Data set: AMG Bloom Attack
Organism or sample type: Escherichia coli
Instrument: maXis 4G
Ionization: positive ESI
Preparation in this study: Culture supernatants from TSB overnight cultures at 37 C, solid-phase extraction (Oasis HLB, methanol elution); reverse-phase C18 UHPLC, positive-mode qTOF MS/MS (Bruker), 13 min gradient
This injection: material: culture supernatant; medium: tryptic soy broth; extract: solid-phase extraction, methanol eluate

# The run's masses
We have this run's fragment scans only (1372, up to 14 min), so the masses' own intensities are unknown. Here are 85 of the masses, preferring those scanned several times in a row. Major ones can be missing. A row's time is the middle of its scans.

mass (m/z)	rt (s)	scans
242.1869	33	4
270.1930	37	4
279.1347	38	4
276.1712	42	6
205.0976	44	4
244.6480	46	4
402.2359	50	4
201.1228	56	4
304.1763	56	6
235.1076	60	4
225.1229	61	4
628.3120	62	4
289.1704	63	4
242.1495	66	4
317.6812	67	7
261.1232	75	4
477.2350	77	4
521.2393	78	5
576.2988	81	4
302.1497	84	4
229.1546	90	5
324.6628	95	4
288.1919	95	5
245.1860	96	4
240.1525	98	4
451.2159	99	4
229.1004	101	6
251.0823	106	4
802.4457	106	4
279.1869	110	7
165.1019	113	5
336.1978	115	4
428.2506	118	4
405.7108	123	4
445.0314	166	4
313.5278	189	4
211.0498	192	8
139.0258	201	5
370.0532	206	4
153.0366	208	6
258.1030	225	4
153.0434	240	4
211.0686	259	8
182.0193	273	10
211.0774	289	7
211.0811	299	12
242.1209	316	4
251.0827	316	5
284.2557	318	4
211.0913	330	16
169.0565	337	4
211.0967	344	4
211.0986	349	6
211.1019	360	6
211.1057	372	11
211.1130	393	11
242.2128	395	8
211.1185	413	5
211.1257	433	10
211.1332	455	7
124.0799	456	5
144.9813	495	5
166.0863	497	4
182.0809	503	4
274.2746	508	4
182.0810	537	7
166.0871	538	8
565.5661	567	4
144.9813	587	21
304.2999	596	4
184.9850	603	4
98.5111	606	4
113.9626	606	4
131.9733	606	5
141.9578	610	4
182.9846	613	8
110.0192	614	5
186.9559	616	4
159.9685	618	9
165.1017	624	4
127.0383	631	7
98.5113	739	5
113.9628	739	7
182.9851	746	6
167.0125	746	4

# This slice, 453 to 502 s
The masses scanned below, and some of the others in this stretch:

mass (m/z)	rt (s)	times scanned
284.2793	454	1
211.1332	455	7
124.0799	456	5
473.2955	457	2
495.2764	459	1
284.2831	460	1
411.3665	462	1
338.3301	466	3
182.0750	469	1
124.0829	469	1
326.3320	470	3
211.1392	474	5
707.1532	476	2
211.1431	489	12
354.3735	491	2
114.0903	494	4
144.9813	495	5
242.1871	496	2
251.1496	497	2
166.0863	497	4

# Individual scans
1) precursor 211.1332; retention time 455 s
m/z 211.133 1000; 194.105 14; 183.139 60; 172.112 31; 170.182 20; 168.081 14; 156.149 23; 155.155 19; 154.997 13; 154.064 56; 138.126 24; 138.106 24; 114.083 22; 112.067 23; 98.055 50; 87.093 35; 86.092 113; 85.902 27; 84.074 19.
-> Mass differences fit NH3 to 194.105, CO to 183.139. No confident formula. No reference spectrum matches.

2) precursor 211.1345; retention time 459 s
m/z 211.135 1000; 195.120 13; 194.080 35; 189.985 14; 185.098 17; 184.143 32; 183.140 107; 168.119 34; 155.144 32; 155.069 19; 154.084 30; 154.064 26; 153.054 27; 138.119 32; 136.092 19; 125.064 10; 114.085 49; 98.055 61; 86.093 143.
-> Mass differences fit CO to 183.140. Low-mass fragments fit 155.144 C10H19O+. No confident formula. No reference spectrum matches.

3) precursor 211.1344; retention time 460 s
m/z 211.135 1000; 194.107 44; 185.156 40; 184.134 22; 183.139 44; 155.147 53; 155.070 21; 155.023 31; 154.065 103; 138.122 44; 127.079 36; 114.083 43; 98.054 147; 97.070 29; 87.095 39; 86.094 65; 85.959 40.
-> Mass differences fit NH3 to 194.107, CO to 183.139. No confident formula. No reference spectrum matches.

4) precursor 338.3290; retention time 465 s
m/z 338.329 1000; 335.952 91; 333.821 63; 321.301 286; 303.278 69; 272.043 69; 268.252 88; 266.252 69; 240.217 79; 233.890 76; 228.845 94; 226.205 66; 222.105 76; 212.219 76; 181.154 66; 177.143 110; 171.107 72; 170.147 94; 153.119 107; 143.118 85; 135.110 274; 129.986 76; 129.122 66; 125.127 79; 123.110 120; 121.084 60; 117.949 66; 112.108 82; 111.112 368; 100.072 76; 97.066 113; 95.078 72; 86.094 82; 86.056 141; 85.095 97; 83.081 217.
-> Mass differences fit NH3 to 321.301. Low-mass fragments fit 121.084 C5H13O3+, 97.066 C6H9O+. No confident formula. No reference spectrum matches.

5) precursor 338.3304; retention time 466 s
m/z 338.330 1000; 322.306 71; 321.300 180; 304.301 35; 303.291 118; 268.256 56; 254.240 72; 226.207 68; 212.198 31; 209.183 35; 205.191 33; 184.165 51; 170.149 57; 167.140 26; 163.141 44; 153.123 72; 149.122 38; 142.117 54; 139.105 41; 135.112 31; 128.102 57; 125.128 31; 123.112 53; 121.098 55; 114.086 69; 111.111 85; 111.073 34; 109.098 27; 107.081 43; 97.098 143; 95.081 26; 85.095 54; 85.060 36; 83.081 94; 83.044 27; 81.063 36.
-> Mass differences fit H2O + NH3 to 303.291. No confident formula. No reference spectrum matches.

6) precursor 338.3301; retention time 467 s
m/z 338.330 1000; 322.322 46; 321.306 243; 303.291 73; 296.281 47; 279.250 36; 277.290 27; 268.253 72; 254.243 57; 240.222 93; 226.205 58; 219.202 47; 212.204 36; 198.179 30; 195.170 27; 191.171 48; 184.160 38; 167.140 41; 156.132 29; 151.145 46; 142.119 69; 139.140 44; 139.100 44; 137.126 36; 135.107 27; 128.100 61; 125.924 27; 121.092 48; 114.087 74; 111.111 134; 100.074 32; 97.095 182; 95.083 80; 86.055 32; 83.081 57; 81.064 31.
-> Mass differences fit H2O + NH3 to 303.291, C3H6 to 296.281. No confident formula. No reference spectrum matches.

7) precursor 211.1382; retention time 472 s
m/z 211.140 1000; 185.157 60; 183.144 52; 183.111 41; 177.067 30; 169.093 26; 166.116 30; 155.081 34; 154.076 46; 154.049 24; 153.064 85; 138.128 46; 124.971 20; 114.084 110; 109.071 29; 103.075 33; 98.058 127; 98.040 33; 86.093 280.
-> Mass differences fit CO to 183.144, CH3NO to 166.116. Low-mass fragments fit 138.128 C9H16N+. No confident formula. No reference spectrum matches.

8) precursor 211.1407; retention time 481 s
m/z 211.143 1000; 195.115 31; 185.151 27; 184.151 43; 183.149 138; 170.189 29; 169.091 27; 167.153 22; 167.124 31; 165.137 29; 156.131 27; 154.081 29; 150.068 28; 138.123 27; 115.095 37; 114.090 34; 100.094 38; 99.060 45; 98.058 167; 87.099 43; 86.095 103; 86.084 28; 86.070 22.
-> Low-mass fragments fit 86.095 C5H12N+. No confident formula. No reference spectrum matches.

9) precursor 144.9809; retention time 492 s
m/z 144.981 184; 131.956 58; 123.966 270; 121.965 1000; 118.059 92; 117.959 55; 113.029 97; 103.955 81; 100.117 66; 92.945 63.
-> Reads as inorganic or metal-containing ion.

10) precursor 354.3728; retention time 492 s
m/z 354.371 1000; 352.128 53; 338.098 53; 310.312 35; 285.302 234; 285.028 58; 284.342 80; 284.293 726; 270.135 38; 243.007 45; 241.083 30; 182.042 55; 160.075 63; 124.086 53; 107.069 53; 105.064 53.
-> [M+H]+ of C23H47NO; a weak lead is amylamine-C18:0, CCCCCCCCCCCCCCCCCC(=O)NCCCCC or something close to it.
Peak formulas, by exact mass:
  284.293 = C18H38NO+ (loss of C5H10)
  310.312 = C20H40NO+ (loss of C3H8)
  354.371 = precursor

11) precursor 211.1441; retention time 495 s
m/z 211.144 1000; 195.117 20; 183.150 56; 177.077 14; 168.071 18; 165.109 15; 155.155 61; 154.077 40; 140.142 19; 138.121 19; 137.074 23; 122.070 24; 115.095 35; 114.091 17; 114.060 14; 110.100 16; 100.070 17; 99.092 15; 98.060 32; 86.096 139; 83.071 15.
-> Likely formula C11H18N2O2 ([M+H]+, ion C11H19N2O2+).
Peak formulas, by exact mass:
  86.096 = C5H12N+ (loss of C6H7NO2)
  98.060 = C5H8NO+ (loss of C6H11NO)
  99.092 = C5H11N2+ (loss of C6H8O2)
  114.091 = C6H12NO+ (loss of C5H7NO)
  140.142 = C9H18N+ (loss of C2HNO2)
  155.155 = C9H19N2+ (loss of C2O2)
  183.150 = C10H19N2O+ (loss of CO)
  211.144 = precursor
Candidates for C11H18N2O2 [M+H]+, with the chance of each:
  Cyclo(proline-leucine), CC(C)CC1NC(=O)C2CCCN2C1=O (0.25)
  CCCCC1NC(=O)C2CCCN2C1=O (0.08)
  none of these (0.67)

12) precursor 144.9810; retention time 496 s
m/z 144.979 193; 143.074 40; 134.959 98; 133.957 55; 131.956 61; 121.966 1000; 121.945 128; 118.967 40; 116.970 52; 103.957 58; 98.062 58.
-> Best ion formula, uncertain: C2H7ClO3P+. A better scan would help confirm this. Much of the strong signal is not assigned to this ion.

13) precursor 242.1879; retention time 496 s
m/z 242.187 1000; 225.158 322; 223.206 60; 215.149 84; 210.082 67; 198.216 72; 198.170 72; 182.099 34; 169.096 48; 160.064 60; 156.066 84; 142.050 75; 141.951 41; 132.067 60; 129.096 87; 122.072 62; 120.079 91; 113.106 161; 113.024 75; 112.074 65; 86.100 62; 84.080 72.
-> Best ion formula, uncertain: C12H24N3O2+. A better scan would help confirm this.

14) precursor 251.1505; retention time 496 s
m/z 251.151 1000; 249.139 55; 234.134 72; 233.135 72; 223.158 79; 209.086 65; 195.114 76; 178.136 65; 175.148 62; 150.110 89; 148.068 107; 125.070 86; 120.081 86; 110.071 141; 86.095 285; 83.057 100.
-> Likely formula C12H18N4O2 ([M+H]+, ion C12H19N4O2+). Likely class: Carboxylic acids and derivatives.
Peak formulas, by exact mass:
  86.095 = C5H12N+ (loss of C7H7N3O2)
  110.071 = C5H8N3+ (loss of C7H11NO2)
  120.081 = C8H10N+ (loss of C4H9N3O2)
  125.070 = C6H9N2O+ (loss of C6H10N2O)
  195.114 = C10H15N2O2+ (loss of C2H4N2)
  251.151 = precursor
Candidates for C12H18N4O2 [M+H]+, with the chance of each:
  Cyclo(histidyl-leucyl), CC(C)CC1NC(=O)C(Cc2cnc[nH]2)NC1=O (0.06)
  CCC(C)C1NC(=O)C(Cc2cnc[nH]2)NC1=O (in silico) (0.04)
  3-tert-butyl-6-(1H-imidazol-5-ylmethyl)piperazine-2,5-dione, CC(C)(C)C1NC(=O)C(Cc2cnc[nH]2)NC1=O (0.04)
  none of these (0.86)

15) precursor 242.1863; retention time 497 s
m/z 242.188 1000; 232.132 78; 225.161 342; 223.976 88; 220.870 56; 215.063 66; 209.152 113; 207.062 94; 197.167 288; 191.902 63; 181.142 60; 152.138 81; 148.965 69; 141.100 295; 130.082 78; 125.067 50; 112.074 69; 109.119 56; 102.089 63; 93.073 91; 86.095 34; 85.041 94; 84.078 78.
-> Best ion formula, uncertain: C12H24N3O2+. A better scan would help confirm this.

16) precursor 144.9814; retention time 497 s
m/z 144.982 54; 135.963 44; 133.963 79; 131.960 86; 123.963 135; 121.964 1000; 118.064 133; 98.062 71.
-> Reads as inorganic or metal-containing ion.

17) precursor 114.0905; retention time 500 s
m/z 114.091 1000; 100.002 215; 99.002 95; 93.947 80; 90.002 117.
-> Best ion formula, uncertain: C6H12NO+. A better scan would help confirm this.

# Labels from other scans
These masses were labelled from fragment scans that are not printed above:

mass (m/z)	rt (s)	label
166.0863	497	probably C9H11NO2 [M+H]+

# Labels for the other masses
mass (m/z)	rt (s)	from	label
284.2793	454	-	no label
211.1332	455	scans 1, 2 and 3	no label
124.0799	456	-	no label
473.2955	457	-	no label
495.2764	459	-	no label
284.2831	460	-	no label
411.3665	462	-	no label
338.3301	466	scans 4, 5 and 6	no label
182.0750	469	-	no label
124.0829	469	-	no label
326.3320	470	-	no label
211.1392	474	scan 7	no label
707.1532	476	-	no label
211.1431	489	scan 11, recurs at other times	probably C11H18N2O2 [M+H]+ (perhaps background, or a peak's tail)
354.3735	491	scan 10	tentatively amylamine-C18:0 or an isomer, C23H47NO [M+H]+
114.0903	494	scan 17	tentatively C6H12NO+
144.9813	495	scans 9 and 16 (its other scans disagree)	probably an inorganic or metal-containing ion
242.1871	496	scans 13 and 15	tentatively C12H24N3O2+
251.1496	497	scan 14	probably C12H18N4O2 [M+H]+